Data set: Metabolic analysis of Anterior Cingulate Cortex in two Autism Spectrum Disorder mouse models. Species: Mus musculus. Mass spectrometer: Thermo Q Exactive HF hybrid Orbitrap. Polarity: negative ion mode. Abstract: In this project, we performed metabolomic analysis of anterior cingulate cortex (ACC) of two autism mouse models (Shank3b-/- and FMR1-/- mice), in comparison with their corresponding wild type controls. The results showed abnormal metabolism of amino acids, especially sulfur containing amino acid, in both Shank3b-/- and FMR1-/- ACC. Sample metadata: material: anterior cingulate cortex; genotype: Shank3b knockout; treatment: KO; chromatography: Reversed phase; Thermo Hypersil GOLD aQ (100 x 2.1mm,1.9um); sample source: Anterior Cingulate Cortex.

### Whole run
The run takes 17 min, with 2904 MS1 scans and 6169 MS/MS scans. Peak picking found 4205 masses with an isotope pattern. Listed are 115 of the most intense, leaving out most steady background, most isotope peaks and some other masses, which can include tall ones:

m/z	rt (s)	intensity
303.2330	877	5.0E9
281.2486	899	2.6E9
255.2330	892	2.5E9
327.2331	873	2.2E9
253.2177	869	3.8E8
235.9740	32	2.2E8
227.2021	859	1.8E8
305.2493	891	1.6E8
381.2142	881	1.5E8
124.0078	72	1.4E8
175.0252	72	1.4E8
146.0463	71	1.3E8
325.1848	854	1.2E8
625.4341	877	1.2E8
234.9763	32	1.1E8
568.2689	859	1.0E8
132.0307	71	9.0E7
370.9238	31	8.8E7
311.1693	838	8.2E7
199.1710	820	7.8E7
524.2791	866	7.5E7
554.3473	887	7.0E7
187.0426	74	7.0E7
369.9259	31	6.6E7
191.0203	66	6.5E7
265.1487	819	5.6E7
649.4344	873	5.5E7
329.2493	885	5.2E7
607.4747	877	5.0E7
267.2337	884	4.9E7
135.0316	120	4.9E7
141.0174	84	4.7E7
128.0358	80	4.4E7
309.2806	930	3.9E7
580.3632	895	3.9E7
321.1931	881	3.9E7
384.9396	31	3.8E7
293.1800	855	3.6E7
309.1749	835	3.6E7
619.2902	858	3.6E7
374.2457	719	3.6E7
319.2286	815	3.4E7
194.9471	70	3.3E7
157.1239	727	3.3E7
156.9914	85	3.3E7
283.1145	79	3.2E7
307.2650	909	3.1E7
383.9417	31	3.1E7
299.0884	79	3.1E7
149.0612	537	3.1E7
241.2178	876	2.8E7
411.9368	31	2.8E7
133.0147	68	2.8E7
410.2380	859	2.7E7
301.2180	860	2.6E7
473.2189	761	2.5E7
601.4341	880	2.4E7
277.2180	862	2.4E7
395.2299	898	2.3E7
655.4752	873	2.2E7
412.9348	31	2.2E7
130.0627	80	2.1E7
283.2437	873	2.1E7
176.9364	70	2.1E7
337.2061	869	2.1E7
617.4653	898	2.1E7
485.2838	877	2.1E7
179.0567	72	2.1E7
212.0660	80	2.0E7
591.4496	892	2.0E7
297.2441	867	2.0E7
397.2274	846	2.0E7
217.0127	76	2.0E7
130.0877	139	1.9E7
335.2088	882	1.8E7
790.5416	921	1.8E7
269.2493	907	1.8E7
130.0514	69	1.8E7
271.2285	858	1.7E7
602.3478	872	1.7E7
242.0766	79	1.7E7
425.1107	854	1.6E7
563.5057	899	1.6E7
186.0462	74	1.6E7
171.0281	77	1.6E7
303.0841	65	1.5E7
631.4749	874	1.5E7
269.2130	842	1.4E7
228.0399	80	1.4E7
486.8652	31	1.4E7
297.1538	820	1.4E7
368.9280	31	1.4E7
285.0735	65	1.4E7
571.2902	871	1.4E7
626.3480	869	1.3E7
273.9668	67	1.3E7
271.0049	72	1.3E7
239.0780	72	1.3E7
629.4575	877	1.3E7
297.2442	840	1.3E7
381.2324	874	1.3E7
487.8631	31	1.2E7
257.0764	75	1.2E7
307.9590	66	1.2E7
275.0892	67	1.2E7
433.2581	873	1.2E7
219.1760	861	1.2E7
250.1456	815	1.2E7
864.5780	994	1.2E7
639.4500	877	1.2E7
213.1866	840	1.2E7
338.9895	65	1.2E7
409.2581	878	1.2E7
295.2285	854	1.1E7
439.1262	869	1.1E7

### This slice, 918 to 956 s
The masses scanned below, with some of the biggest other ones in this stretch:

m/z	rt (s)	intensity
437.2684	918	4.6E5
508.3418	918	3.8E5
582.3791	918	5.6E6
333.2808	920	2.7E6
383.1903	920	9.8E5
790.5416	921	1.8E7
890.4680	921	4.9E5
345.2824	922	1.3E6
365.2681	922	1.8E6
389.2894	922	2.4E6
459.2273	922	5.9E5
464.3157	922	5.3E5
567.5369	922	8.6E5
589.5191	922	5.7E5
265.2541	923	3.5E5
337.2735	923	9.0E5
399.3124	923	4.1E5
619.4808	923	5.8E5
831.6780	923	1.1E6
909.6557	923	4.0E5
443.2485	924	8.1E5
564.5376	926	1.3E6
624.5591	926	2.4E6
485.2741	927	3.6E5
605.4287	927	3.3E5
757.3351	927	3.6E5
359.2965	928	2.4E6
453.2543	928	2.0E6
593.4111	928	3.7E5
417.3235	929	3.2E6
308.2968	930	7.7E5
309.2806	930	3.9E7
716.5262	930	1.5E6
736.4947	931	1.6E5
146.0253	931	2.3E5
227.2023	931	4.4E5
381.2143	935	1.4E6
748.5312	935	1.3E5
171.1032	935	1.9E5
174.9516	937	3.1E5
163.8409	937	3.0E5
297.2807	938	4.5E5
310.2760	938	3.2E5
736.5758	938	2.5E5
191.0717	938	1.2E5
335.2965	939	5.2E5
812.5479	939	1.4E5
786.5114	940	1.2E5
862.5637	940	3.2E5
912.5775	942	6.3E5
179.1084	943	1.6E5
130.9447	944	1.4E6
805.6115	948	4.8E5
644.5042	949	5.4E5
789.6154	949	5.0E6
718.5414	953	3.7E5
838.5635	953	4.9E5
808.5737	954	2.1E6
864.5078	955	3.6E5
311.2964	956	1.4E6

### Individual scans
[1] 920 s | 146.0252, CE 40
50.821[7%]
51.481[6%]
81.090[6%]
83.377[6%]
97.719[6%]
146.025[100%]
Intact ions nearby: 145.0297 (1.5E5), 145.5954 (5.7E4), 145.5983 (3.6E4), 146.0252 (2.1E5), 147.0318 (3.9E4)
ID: Best ion formula, uncertain: C8H4NO2-. This scan alone may not settle the call.

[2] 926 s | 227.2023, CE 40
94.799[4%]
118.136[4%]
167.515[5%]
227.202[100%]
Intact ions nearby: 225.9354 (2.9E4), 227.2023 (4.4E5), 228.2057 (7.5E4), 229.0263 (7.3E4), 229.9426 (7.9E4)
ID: Best ion formula, uncertain: C14H27O2-. This scan alone may not settle the call.

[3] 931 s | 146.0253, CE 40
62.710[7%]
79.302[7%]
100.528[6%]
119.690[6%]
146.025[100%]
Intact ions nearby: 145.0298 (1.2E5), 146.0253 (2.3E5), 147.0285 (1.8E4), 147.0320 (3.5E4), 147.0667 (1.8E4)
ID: Best ion formula, uncertain: C8H4NO2-. This scan alone may not settle the call.

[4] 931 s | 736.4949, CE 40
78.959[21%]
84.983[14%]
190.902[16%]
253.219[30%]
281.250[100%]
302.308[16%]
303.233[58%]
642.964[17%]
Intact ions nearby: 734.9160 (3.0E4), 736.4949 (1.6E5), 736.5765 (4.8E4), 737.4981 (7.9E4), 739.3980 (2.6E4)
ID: C41H71NO8P-; most likely C41H72NO8P as [M-H]-. No structure assigned. (p = 0.72). Likely class: Glycerophospholipids.
Peak assignments: 302.308 = C18H40NO2-; 281.250 = C18H33O2-; 253.219 = C16H29O2-; 78.959 = O3P-

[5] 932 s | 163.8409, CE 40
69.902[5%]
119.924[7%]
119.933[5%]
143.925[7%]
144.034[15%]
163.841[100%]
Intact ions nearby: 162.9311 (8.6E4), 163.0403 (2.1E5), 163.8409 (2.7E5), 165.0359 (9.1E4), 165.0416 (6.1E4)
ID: Likely inorganic or metal-containing ion. (p = 0.65)

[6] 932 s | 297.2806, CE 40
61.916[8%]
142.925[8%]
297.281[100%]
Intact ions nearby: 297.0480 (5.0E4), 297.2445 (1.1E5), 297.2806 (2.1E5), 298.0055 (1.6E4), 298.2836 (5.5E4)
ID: Best ion formula, uncertain: C19H37O2-. This scan alone may not settle the call.

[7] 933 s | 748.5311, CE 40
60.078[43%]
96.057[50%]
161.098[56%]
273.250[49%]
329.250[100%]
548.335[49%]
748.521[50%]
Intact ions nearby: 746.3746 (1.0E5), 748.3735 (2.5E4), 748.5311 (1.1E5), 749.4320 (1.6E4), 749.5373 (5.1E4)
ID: C43H75NO7P-; most likely C43H76NO7P as [M-H]-. No structure assigned.

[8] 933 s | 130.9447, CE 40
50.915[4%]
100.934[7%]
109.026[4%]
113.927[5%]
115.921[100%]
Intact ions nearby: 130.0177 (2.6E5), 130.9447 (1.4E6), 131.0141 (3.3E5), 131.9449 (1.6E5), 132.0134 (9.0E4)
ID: Likely inorganic or metal-containing ion. (p = 0.80)

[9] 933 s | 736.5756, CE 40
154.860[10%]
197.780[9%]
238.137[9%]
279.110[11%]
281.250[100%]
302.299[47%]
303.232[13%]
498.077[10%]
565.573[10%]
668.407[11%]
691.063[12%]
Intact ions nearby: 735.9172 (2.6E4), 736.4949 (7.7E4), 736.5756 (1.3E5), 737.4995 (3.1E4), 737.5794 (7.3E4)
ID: Best ion formula, uncertain: C43H78NO8-. This scan alone may not settle the call. (p = 0.70).
Peak assignments: 565.573 = C41H73- (loss of C2H5NO8); 302.299 = C22H38-•; 281.250 = C18H33O2-; 279.110 = C11H19O8-

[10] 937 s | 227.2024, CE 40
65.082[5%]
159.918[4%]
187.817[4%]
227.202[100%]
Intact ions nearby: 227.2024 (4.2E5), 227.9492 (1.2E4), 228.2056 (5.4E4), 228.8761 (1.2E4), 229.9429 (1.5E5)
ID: Ion formula C14H27O2-; adduct and structure open.

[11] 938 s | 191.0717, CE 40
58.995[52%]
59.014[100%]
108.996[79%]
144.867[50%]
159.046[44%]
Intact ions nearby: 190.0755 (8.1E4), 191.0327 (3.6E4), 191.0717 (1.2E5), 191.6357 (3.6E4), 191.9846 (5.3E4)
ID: C11H11O3-; most likely C11H12O3 as [M-H]-. No structure assigned. Some main peaks are unassigned, so the spectrum may be mixed. The spectrum may be mixed.

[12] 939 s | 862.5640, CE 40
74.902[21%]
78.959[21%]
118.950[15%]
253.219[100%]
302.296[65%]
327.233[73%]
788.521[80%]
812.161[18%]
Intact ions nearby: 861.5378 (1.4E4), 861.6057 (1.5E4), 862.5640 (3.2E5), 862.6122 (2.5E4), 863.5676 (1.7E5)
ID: The fragments point to phosphatidylcholine: PC 16:1_22:6, C46H78NO8P, [M+CH3COO]-.
Peak assignments: 327.233 = C15H36O5P-; 78.959 = O3P-

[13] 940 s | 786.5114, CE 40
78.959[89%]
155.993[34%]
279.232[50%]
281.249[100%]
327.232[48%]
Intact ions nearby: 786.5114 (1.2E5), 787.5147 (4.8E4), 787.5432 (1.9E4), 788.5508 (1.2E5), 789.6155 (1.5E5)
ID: Likely the lipid PE 40:8 (C45H74NO8P, [M-H]-). (p = 0.78).
Peak assignments: 327.232 = C15H36O5P-; 281.249 = C18H33O2-; 78.959 = O3P-

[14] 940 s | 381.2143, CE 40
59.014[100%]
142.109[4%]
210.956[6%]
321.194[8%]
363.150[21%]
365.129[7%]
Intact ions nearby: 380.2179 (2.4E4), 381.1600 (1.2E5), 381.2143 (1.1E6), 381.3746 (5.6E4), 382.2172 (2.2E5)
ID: Ranked ion formulas (unconfirmed): C17H33O9-, score 0.68. Under C17H33O9-: fragment formulas: 321.194 C15H29O7-, 59.014 C2H3O2-.

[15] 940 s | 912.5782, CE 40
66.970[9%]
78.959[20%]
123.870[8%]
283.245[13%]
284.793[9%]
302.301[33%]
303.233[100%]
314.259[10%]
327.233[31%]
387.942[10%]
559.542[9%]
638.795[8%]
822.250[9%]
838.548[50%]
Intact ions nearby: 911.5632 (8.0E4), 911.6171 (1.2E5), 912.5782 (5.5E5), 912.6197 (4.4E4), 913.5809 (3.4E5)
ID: Likely the lipid PC 42:10 (C50H80NO8P, [M+CH3COO]-). (p = 0.78).
Peak assignments: 327.233 = C22H31O2-; 303.233 = C20H31O2-; 283.245 = C21H31-; 78.959 = O3P-

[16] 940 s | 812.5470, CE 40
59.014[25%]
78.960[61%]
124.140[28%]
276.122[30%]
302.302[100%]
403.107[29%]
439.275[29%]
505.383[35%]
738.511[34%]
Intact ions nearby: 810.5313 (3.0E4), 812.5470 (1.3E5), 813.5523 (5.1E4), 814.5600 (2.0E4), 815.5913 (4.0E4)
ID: Best ion formula, uncertain: C44H79NO10P-. (p = 0.55).
Peak assignments: 738.511 = C41H73NO8P- (loss of C3H6O2); 505.383 = C31H54O3P-; 439.275 = C27H37NO4-•; 276.122 = C8H23NO7P-; 78.960 = O3P-; 59.014 = C2H3O2-

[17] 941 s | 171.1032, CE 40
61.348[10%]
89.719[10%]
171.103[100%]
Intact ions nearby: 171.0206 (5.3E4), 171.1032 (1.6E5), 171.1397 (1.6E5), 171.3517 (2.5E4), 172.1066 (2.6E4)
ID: Best ion formula, uncertain: C9H15O3-. This scan alone may not settle the call. The spectrum may be mixed.

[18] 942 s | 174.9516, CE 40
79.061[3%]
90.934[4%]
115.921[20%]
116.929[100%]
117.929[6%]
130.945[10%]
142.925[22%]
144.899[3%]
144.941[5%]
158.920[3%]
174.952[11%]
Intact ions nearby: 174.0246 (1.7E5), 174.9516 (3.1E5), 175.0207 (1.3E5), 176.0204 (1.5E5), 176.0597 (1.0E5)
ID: Likely inorganic or metal-containing ion. (p = 0.80)

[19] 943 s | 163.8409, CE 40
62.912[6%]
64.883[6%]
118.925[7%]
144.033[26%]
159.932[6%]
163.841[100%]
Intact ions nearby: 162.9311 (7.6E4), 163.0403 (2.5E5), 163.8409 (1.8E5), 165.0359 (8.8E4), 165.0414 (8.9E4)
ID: Likely inorganic or metal-containing ion. (p = 0.65)

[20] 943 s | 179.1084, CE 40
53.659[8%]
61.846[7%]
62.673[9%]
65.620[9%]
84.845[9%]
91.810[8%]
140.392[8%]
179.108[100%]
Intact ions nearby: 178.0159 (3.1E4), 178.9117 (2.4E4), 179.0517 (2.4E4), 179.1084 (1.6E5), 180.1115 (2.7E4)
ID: Ion formula C11H15O2-; adduct and structure open. This scan alone may not settle the call.

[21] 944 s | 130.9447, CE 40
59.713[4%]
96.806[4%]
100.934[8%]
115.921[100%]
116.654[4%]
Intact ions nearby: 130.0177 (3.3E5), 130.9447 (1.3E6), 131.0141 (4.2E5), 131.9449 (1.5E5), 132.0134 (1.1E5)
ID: Likely inorganic or metal-containing ion. (p = 0.80)

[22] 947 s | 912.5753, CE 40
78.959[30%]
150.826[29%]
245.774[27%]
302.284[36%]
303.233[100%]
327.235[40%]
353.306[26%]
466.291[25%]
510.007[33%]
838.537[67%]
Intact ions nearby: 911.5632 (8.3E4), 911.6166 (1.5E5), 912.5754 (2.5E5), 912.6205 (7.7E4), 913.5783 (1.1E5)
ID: Fragments are those of a phosphatidylcholine. Mass fits PC 20:4_22:6, C50H80NO8P, as [M+CH3COO]-. Chain lengths come from the fragments; sn-positions and double-bond positions are open.
Peak assignments: 353.306 = C22H41O3-; 327.235 = C22H31O2-; 303.233 = C20H31O2-; 78.959 = O3P-

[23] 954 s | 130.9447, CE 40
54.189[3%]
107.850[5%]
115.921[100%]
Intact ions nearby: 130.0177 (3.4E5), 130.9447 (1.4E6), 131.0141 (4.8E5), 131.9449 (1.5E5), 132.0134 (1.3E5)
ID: Likely inorganic or metal-containing ion. This scan alone may not settle the call. (p = 0.78)

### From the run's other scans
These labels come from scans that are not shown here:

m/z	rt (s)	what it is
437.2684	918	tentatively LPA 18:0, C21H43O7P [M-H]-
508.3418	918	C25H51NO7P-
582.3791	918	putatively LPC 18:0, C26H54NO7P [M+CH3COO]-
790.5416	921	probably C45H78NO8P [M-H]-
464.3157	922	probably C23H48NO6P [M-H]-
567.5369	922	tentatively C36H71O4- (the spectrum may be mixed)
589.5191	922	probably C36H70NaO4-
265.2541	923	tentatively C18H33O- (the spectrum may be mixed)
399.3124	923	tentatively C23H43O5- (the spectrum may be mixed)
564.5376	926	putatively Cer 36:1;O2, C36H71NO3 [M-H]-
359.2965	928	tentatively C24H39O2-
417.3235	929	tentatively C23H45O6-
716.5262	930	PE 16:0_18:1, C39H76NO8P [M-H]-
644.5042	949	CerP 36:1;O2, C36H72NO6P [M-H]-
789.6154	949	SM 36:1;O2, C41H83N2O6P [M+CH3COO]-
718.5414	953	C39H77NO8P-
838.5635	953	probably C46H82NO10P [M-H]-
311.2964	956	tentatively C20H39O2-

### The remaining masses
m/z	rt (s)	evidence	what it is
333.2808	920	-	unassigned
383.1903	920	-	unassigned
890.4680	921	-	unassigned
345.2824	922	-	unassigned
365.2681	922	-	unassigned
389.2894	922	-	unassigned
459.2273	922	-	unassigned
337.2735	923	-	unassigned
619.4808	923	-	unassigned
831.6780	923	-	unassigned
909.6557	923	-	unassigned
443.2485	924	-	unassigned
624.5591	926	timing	probably [M+CH3COO]- of the molecule that gives 564.5376 (putatively Cer 36:1;O2)
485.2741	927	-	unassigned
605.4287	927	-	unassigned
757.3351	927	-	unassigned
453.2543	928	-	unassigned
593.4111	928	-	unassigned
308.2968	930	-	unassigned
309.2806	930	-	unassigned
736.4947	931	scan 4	probably C41H72NO8P [M-H]-
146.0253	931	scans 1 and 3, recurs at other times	tentatively C8H4NO2- (perhaps background, or a peak's tail)
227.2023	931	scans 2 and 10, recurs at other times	tentatively C14H27O2- (perhaps background, or a peak's tail)
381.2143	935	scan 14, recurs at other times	unassigned (perhaps background, or a peak's tail)
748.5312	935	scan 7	probably C43H76NO7P [M-H]-
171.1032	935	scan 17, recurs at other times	tentatively C9H15O3- (the spectrum may be mixed) (perhaps background, or a peak's tail)
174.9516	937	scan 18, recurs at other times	probably an inorganic or metal-containing ion (perhaps background, or a peak's tail)
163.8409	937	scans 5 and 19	probably an inorganic or metal-containing ion
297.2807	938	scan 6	tentatively C19H37O2-
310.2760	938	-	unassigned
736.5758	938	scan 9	tentatively C43H78NO8-
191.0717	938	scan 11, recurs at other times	probably C11H12O3 [M-H]- (the spectrum may be mixed) (perhaps background, or a peak's tail)
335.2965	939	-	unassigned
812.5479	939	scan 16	tentatively C44H79NO10P-
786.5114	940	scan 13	likely PE 40:8, C45H74NO8P [M-H]-
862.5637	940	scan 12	PC 16:1_22:6, C46H78NO8P [M+CH3COO]-
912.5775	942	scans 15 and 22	likely PC 42:10, C50H80NO8P [M+CH3COO]-
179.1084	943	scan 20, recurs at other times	probably C11H15O2- (perhaps background, or a peak's tail)
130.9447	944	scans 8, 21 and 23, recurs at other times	probably an inorganic or metal-containing ion (perhaps background, or a peak's tail)
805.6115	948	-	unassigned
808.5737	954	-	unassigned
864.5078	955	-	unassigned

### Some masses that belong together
- At 926 s, 2 masses probably come from one molecule, putatively Cer 36:1;O2 (C36H71NO3): 564.5376 [M-H]- and 624.5591 [M+CH3COO]-.